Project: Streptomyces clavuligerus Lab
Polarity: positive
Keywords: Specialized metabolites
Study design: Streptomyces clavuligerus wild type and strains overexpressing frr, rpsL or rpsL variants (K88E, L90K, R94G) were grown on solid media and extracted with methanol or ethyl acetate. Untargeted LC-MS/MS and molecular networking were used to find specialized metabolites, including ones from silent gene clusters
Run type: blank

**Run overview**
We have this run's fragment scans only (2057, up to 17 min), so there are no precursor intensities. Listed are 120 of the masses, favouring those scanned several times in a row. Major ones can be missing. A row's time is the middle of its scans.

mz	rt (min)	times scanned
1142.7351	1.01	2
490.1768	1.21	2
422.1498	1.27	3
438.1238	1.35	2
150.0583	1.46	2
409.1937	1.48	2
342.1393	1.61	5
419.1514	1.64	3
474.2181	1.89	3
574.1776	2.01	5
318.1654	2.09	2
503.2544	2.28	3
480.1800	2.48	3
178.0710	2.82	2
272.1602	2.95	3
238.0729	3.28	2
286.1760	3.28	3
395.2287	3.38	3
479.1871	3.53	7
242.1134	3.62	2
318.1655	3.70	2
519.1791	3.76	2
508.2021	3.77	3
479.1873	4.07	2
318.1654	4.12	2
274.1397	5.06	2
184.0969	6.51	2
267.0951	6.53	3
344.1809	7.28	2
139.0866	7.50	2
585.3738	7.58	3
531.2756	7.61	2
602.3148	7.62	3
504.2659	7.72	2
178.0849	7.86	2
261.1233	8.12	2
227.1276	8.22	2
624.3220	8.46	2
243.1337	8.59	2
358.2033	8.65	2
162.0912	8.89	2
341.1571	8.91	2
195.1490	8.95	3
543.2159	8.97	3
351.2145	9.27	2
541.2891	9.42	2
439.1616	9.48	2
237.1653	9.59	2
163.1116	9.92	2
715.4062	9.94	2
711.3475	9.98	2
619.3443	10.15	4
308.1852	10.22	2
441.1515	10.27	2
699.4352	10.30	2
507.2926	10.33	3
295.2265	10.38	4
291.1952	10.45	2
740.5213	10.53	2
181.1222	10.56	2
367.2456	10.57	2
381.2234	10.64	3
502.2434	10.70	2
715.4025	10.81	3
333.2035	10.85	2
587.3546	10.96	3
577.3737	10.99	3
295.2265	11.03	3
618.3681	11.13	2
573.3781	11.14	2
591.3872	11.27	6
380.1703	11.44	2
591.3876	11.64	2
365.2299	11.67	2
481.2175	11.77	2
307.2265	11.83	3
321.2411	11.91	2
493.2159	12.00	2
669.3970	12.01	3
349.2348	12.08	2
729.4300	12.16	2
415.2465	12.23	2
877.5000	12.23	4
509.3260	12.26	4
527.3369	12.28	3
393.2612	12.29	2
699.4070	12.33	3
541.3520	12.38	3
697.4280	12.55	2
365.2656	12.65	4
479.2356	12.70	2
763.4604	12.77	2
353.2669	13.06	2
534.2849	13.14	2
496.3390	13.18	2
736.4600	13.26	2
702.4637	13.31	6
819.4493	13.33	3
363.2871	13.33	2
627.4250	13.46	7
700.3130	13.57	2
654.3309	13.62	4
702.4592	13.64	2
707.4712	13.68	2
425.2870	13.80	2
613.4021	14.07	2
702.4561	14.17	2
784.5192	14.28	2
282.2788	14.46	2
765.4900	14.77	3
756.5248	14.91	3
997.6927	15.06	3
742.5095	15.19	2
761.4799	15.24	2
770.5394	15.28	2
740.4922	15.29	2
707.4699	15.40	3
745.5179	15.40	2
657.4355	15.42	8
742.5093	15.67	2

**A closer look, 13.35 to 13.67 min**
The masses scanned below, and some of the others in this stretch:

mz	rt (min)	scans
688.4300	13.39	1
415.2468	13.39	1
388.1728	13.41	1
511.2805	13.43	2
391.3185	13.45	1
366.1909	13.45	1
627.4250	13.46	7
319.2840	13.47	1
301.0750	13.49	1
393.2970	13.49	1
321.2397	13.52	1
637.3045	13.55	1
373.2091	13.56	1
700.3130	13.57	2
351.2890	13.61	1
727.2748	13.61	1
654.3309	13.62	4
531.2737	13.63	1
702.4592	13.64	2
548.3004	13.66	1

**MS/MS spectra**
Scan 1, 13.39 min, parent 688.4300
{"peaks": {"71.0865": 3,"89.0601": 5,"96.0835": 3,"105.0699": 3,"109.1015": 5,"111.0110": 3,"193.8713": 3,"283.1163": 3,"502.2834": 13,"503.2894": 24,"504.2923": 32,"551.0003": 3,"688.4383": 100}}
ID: Fragments with one fitting formula: 109.1015 C8H13+, 105.0699 C8H9+, 89.0601 C4H9O2+. Commonly read as 89.0601 (polyethylene glycol unit), though other structures fit.

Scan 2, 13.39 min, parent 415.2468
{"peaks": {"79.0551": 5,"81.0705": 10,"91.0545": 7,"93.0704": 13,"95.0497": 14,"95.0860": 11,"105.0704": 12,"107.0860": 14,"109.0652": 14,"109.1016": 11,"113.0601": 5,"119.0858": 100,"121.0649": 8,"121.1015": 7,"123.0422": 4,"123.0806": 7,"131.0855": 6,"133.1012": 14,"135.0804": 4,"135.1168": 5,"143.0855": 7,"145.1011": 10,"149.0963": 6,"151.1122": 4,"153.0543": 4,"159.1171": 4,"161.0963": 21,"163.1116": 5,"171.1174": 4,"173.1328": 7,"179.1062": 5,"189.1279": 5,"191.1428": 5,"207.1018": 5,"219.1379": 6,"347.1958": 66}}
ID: Composition C25H35O5+; not identified further.
Fragment ions:
- 219.1379 C14H19O2+
- 207.1018 C12H15O3+
- 191.1428 C13H19O+
- 189.1279 C13H17O+
- 179.1062 C11H15O2+
- 173.1328 C13H17+
- 171.1174 C13H15+
- 163.1116 C11H15O+
- 161.0963 C11H13O+
- 159.1171 C12H15+
- 153.0543 C8H9O3+
- 149.0963 C10H13O+
- 145.1011 C11H13+
- 143.0855 C11H11+
- 135.1168 C10H15+
- 135.0804 C9H11O+
- 133.1012 C10H13+
- 131.0855 C10H11+
- 123.0806 C8H11O+
- 121.1015 C9H13+
- 121.0649 C8H9O+
- 119.0858 C9H11+
- 113.0601 C6H9O2+
- 109.1016 C8H13+
- 109.0652 C7H9O+
- 107.0860 C8H11+
- 105.0704 C8H9+
- 95.0860 C7H11+
- 95.0497 C6H7O+
- 93.0704 C7H9+
- 91.0545 C7H7+
- 81.0705 C6H9+
- 79.0551 C6H7+

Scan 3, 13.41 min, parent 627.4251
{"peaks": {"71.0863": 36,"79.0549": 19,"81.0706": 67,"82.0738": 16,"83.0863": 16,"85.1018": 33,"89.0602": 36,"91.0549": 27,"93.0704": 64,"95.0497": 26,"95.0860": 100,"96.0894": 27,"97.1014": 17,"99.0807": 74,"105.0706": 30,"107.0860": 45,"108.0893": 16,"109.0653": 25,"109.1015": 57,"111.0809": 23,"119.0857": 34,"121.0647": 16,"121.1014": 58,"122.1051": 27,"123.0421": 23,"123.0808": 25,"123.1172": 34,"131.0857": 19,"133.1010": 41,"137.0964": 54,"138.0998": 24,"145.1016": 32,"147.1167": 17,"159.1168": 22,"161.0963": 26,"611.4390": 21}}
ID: Ranked ion formulas (unconfirmed): C38H59O7+ 0.69. Top candidate: [M+H]+ of C38H58O7. Assuming C38H59O7+: assigned product ions: 161.0963 C11H13O+, 159.1168 C12H15+, 147.1167 C11H15+, 145.1016 C11H13+, 137.0964 C9H13O+, 133.1010 C10H13+, 131.0857 C10H11+, 123.1172 C9H15+, 123.0808 C8H11O+, 121.1014 C9H13+, 121.0647 C8H9O+, 119.0857 C9H11+, 111.0809 C7H11O+, 109.1015 C8H13+, 109.0653 C7H9O+, 107.0860 C8H11+, 105.0706 C8H9+, 99.0807 C6H11O+, 97.1014 C7H13+, 95.0860 C7H11+, 95.0497 C6H7O+, 93.0704 C7H9+, 91.0549 C7H7+, 85.1018 C6H13+, 83.0863 C6H11+, 81.0706 C6H9+, 79.0549 C6H7+, 71.0863 C5H11+. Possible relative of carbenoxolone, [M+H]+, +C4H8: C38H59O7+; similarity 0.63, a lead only.

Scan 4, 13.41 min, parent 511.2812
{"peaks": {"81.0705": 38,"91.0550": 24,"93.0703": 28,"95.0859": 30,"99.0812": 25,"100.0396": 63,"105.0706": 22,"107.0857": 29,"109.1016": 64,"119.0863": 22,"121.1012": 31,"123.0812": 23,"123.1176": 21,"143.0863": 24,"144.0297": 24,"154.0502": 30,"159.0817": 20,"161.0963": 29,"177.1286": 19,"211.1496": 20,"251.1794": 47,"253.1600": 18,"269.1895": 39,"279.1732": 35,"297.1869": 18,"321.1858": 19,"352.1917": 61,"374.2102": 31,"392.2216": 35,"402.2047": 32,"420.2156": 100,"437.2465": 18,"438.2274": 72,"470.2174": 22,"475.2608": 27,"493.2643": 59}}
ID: C29H39N2O6+; most likely C29H38N2O6 as [M+H]+. No structure assigned.
Candidates for C29H38N2O6 [M+H]+, with the chance of each:
- Maltophilin, CCC1CC2CC3C4CC=CC(=O)NCCC(O)C5NC(=O)C(=C(O)C=CC4CC(=O)C3C2C1C)C5=O 0.10
- not listed 0.90
Fragment ions:
- 475.2608 C29H35N2O4+
- 438.2274 C26H32NO5+
- 402.2047 C23H30O6+•
- 392.2216 C25H30NO3+
- 374.2102 C22H30O5+•
- 352.1917 C22H26NO3+
- 321.1858 C22H25O2+
- 269.1895 C19H25O+
- 253.1600 C18H21O+
- 251.1794 C19H23+
- 177.1286 C12H17O+
- 161.0963 C11H13O+
- 159.0817 C11H11O+
- 154.0502 C7H8NO3+
- 144.0297 C5H6NO4+
- 143.0863 C11H11+
- 123.1176 C9H15+
- 123.0812 C8H11O+
- 121.1012 C9H13+
- 119.0863 C9H11+
- 109.1016 C8H13+
- 107.0857 C8H11+
- 105.0706 C8H9+
- 100.0396 C4H6NO2+
- 99.0812 C6H11O+
- 95.0859 C7H11+
- 93.0703 C7H9+
- 91.0550 C7H7+
- 81.0705 C6H9+

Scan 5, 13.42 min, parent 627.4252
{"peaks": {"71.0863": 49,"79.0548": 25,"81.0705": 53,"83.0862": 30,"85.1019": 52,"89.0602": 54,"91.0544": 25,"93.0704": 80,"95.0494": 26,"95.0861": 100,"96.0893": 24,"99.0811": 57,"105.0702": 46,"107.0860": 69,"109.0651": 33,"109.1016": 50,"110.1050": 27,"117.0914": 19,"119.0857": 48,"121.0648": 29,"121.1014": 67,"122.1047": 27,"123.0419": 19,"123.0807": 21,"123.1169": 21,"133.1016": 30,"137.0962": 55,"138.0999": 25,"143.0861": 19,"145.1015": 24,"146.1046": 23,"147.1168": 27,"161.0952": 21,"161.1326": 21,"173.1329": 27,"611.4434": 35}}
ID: Ranked ion formulas (unconfirmed): C38H59O7+ 0.70. Top candidate: [M+H]+ of C38H58O7. Assuming C38H59O7+: fragment formulas: 173.1329 C13H17+, 161.1326 C12H17+, 147.1168 C11H15+, 145.1015 C11H13+, 143.0861 C11H11+, 137.0962 C9H13O+, 133.1016 C10H13+, 123.1169 C9H15+, 123.0807 C8H11O+, 121.1014 C9H13+, 121.0648 C8H9O+, 119.0857 C9H11+, 117.0914 C6H13O2+, 109.1016 C8H13+, 109.0651 C7H9O+, 107.0860 C8H11+, 105.0702 C8H9+, 99.0811 C6H11O+, 95.0861 C7H11+, 95.0494 C6H7O+, 93.0704 C7H9+, 91.0544 C7H7+, 85.1019 C6H13+, 83.0862 C6H11+, 81.0705 C6H9+, 79.0548 C6H7+, 71.0863 C5H11+. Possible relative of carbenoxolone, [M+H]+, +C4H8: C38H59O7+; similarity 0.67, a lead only.

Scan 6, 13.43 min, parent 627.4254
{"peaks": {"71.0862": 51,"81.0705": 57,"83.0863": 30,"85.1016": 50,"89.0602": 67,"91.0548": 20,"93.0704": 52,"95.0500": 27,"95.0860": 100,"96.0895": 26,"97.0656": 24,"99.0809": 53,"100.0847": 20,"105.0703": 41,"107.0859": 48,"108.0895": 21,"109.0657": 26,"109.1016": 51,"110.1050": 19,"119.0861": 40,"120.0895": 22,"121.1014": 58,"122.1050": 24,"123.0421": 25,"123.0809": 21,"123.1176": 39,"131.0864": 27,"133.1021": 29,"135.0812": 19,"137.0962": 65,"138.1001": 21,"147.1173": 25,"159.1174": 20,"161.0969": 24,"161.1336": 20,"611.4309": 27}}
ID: Fragments with one fitting formula: 159.1174 C12H15+, 147.1173 C11H15+, 137.0962 C9H13O+, 135.0812 C9H11O+, 123.1176 C9H15+, 123.0809 C8H11O+, 121.1014 C9H13+, 119.0861 C9H11+, 109.1016 C8H13+, 107.0859 C8H11+, 105.0703 C8H9+, 99.0809 C6H11O+, 97.0656 C6H9O+, 95.0860 C7H11+, 93.0704 C7H9+, 91.0548 C7H7+, 89.0602 C4H9O2+, 85.1016 C6H13+, 81.0705 C6H9+, 71.0862 C5H11+. Commonly read as 91.0548 (benzyl or tropylium), 89.0602 (polyethylene glycol unit), though other structures fit.

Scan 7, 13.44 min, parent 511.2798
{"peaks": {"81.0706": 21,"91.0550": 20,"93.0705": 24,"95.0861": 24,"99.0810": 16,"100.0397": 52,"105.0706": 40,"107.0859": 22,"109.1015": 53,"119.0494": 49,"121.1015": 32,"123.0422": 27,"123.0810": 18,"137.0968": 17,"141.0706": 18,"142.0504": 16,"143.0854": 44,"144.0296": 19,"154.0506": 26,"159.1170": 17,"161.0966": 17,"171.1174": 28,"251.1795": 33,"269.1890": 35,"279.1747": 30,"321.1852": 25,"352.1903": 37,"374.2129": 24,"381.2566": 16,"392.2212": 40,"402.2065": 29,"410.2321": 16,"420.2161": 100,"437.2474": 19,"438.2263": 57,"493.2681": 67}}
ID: C29H39N2O6+; most likely C29H38N2O6 as [M+H]+. No structure assigned.
Candidates for C29H38N2O6 [M+H]+, with the chance of each:
- Maltophilin, CCC1CC2CC3C4CC=CC(=O)NCCC(O)C5NC(=O)C(=C(O)C=CC4CC(=O)C3C2C1C)C5=O 0.10
- not listed 0.90
Fragment ions:
- 420.2161 C26H30NO4+
- 410.2321 C25H32NO4+
- 402.2065 C26H28NO3+
- 392.2212 C25H30NO3+
- 374.2129 C25H28NO2+
- 352.1903 C22H26NO3+
- 321.1852 C22H25O2+
- 279.1747 C20H23O+
- 251.1795 C19H23+
- 171.1174 C13H15+
- 161.0966 C11H13O+
- 159.1170 C12H15+
- 154.0506 C7H8NO3+
- 144.0296 C5H6NO4+
- 143.0854 C11H11+
- 142.0504 C6H8NO3+
- 141.0706 C11H9+
- 137.0968 C9H13O+
- 123.0810 C8H11O+
- 121.1015 C9H13+
- 119.0494 C8H7O+
- 109.1015 C8H13+
- 107.0859 C8H11+
- 105.0706 C8H9+
- 100.0397 C4H6NO2+
- 99.0810 C6H11O+
- 95.0861 C7H11+
- 93.0705 C7H9+
- 91.0550 C7H7+
- 81.0706 C6H9+

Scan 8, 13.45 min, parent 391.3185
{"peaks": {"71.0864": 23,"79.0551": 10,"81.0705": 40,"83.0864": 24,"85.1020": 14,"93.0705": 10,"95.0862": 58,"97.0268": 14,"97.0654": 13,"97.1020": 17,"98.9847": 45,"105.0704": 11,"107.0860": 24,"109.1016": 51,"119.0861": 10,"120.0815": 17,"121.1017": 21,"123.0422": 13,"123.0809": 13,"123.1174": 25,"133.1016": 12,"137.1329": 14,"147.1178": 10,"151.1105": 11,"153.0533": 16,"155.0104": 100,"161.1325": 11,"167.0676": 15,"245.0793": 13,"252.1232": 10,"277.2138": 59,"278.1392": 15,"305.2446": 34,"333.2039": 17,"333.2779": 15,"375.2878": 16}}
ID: Fragments with one fitting formula: 161.1325 C12H17+, 137.1329 C10H17+, 133.1016 C10H13+, 123.1174 C9H15+, 123.0809 C8H11O+, 121.1017 C9H13+, 120.0815 C8H10N+, 119.0861 C9H11+, 109.1016 C8H13+, 107.0860 C8H11+, 105.0704 C8H9+, 97.0654 C6H9O+, 95.0862 C7H11+, 93.0705 C7H9+, 81.0705 C6H9+. Commonly read as 120.0815 (phenylalanine immonium), though other structures fit. Ranked ion formulas (unconfirmed): C23H44NaO3+ 0.10.

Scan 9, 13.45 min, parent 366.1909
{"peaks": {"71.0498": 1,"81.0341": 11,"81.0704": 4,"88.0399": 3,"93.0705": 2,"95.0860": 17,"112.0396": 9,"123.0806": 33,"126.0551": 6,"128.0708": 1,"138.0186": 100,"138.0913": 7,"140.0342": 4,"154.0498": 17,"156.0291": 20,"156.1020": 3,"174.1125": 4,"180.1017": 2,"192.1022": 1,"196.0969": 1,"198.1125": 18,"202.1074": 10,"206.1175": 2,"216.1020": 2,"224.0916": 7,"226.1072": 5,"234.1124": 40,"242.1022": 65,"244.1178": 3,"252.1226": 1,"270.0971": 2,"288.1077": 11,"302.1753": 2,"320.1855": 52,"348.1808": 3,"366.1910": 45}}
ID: [M+H]+ of C19H27NO6; a weak lead is Harzianic acid, CCCC=CC=CC(O)=C1C(=O)C(CC(O)(C(=O)O)C(C)C)N(C)C1=O or something close to it.
Candidates for C19H27NO6 [M+H]+, with the chance of each:
- Harzianic acid, CCCC=CC=CC(O)=C1C(=O)C(CC(O)(C(=O)O)C(C)C)N(C)C1=O 0.27
- not listed 0.73
Fragment ions:
- 366.1910 precursor
- 320.1855 C18H26NO4+
- 242.1022 C11H16NO5+
- 234.1124 C13H16NO3+
- 226.1072 C11H16NO4+
- 224.0916 C11H14NO4+
- 202.1074 C9H16NO4+
- 198.1125 C10H16NO3+
- 174.1125 C8H16NO3+
- 156.0291 C6H6NO4+
- 154.0498 C7H8NO3+
- 140.0342 C6H6NO3+
- 138.0913 C8H12NO+
- 138.0186 C6H4NO3+
- 126.0551 C6H8NO2+
- 123.0806 C8H11O+
- 112.0396 C5H6NO2+
- 95.0860 C7H11+
- 81.0341 C5H5O+

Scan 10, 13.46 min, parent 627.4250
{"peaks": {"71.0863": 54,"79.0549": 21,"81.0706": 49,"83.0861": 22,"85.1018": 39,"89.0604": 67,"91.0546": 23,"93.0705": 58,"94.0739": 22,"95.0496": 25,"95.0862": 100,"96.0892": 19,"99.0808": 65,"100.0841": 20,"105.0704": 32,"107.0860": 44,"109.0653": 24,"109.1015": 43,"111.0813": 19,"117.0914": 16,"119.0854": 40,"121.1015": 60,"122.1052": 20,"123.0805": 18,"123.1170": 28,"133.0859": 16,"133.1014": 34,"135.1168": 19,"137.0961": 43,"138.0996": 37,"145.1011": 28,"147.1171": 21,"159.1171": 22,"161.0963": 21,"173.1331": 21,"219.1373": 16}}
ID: Fragments with one fitting formula: 173.1331 C13H17+, 159.1171 C12H15+, 147.1171 C11H15+, 145.1011 C11H13+, 137.0961 C9H13O+, 135.1168 C10H15+, 133.1014 C10H13+, 133.0859 C6H13O3+, 123.1170 C9H15+, 123.0805 C8H11O+, 121.1015 C9H13+, 119.0854 C9H11+, 117.0914 C6H13O2+, 109.1015 C8H13+, 109.0653 C7H9O+, 107.0860 C8H11+, 105.0704 C8H9+, 99.0808 C6H11O+, 95.0862 C7H11+, 95.0496 C6H7O+, 93.0705 C7H9+, 91.0546 C7H7+, 89.0604 C4H9O2+, 85.1018 C6H13+, 83.0861 C6H11+, 81.0706 C6H9+, 79.0549 C6H7+, 71.0863 C5H11+. Commonly read as 133.0859 (polyethylene glycol unit), 91.0546 (benzyl or tropylium), 89.0604 (polyethylene glycol unit), though other structures fit.

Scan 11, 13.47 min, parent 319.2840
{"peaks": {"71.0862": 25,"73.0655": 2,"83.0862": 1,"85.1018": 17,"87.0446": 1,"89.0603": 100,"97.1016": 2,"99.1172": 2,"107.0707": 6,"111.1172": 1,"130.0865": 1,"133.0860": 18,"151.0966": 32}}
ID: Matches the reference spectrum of Triethylene Glycol Monododecyl Ether. Formula C18H38O4, ion [M+H]+, structure CCCCCCCCCCCCOCCOCCOCCO. The spectrum does not place double bonds or branches.
Fragment ions:
- 151.0966 C6H15O4+
- 107.0707 C4H11O3+
- 99.1172 C7H15+
- 97.1016 C7H13+
- 85.1018 C6H13+
- 73.0655 C4H9O+
- 71.0862 C5H11+

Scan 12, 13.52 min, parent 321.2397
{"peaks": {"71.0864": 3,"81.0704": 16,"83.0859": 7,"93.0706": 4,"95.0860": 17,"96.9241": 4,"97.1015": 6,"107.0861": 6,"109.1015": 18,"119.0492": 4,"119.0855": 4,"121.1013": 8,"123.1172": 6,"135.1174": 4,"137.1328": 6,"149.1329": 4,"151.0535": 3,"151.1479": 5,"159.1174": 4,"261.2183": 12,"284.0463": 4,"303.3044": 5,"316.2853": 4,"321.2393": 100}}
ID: Losses from the precursor: C2H4O2 to 261.2183. Fragments with one fitting formula: 151.1479 C11H19+, 137.1328 C10H17+, 123.1172 C9H15+, 121.1013 C9H13+, 119.0855 C9H11+, 109.1015 C8H13+, 107.0861 C8H11+, 97.1015 C7H13+, 95.0860 C7H11+, 93.0706 C7H9+, 83.0859 C6H11+, 81.0704 C6H9+. Ranked ion formulas (unconfirmed): C18H34NaO3+ 0.12.

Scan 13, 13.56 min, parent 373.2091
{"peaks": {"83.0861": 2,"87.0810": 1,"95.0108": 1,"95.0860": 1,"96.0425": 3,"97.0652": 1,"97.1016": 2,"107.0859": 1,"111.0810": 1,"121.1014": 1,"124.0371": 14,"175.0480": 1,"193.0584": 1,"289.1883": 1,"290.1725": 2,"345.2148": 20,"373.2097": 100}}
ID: Ion formula probably C19H30N2NaO4+.
Fragment ions:
- 373.2097 precursor
- 345.2148 C18H30N2NaO3+
- 290.1725 C15H25NNaO3+
- 289.1883 C15H26N2NaO2+
- 193.0584 C7H10N2NaO3+
- 175.0480 C7H8N2NaO2+
- 124.0371 C4H7NNaO2+
- 111.0810 C7H11O+
- 107.0859 C8H11+
- 97.1016 C7H13+
- 97.0652 C6H9O+
- 96.0425 C3H7NNaO+
- 95.0860 C7H11+
- 83.0861 C6H11+

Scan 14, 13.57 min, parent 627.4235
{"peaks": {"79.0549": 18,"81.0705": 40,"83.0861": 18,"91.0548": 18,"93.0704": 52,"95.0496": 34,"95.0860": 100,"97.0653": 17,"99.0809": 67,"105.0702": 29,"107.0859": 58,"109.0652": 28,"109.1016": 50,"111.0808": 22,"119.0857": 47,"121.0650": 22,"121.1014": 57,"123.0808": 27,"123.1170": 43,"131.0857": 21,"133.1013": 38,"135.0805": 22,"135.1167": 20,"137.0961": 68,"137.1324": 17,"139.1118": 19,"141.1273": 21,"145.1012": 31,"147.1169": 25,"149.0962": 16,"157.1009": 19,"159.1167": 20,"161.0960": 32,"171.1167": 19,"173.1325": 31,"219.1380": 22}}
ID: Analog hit: carbenoxolone | CC1(C(=O)O)CCC2(C)CCC3(C)C(=CC(=O)C4C5(C)CCC(OC(=O)CCC(=O)O)C(C)(C)C5CCC43C)C2C1 | [M+H]+ | delta +56.0626 | +C4H8. That gives C38H58O7 ([M+H]+). The formula is firmer than the structure.
Fragment ions:
- 173.1325 C13H17+
- 171.1167 C13H15+
- 161.0960 C11H13O+
- 159.1167 C12H15+
- 157.1009 C12H13+
- 149.0962 C10H13O+
- 147.1169 C11H15+
- 145.1012 C11H13+
- 139.1118 C9H15O+
- 137.1324 C10H17+
- 135.1167 C10H15+
- 135.0805 C9H11O+
- 133.1013 C10H13+
- 131.0857 C10H11+
- 123.1170 C9H15+
- 123.0808 C8H11O+
- 121.1014 C9H13+
- 121.0650 C8H9O+
- 119.0857 C9H11+
- 111.0808 C7H11O+
- 109.1016 C8H13+
- 109.0652 C7H9O+
- 107.0859 C8H11+
- 105.0702 C8H9+
- 95.0860 C7H11+
- 95.0496 C6H7O+
- 93.0704 C7H9+
- 91.0548 C7H7+
- 83.0861 C6H11+
- 81.0705 C6H9+
- 79.0549 C6H7+

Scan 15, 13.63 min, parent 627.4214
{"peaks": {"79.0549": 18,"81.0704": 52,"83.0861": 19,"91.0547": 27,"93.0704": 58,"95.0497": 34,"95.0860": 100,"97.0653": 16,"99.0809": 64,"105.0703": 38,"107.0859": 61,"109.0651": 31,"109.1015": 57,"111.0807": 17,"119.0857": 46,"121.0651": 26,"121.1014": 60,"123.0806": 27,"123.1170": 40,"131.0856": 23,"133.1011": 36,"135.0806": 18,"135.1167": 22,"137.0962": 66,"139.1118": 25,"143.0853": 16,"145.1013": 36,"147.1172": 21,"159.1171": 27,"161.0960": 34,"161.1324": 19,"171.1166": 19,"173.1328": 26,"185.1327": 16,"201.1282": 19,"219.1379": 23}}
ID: Fragments with one fitting formula: 173.1328 C13H17+, 171.1166 C13H15+, 161.1324 C12H17+, 159.1171 C12H15+, 147.1172 C11H15+, 145.1013 C11H13+, 143.0853 C11H11+, 139.1118 C9H15O+, 137.0962 C9H13O+, 135.1167 C10H15+, 135.0806 C9H11O+, 133.1011 C10H13+, 131.0856 C10H11+, 123.1170 C9H15+, 123.0806 C8H11O+, 121.1014 C9H13+, 121.0651 C8H9O+, 119.0857 C9H11+, 111.0807 C7H11O+, 109.1015 C8H13+, 109.0651 C7H9O+, 107.0859 C8H11+, 105.0703 C8H9+, 99.0809 C6H11O+, 97.0653 C6H9O+, 95.0860 C7H11+, 95.0497 C6H7O+, 93.0704 C7H9+, 91.0547 C7H7+, 83.0861 C6H11+, 81.0704 C6H9+, 79.0549 C6H7+. Commonly read as 91.0547 (benzyl or tropylium), though other structures fit.

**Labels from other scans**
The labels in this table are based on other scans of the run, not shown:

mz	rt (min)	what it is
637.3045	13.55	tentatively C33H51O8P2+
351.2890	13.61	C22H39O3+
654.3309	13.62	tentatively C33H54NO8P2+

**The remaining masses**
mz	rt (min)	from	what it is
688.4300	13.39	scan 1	no label
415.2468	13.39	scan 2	C25H35O5+
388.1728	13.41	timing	probably [M+Na]+ of the molecule that gives 366.1909 (tentatively Harzianic acid or an isomer)
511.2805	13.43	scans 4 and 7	probably C29H38N2O6 [M+H]+
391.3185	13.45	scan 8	no label
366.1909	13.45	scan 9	tentatively Harzianic acid or an isomer, C19H27NO6 [M+H]+
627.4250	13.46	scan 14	probably C38H58O7 [M+H]+
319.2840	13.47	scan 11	putatively Triethylene Glycol Monododecyl Ether or an isomer, C18H38O4 [M+H]+, usually a lab contaminant
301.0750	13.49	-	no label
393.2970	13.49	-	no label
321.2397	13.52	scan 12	no label
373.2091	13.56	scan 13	tentatively C19H30N2NaO4+
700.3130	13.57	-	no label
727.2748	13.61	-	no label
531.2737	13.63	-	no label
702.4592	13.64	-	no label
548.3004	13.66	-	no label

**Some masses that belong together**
- At 13.45 min, 2 masses probably come from one molecule, tentatively Harzianic acid or an isomer (C19H27NO6): 366.1909 [M+H]+ and 388.1728 [M+Na]+.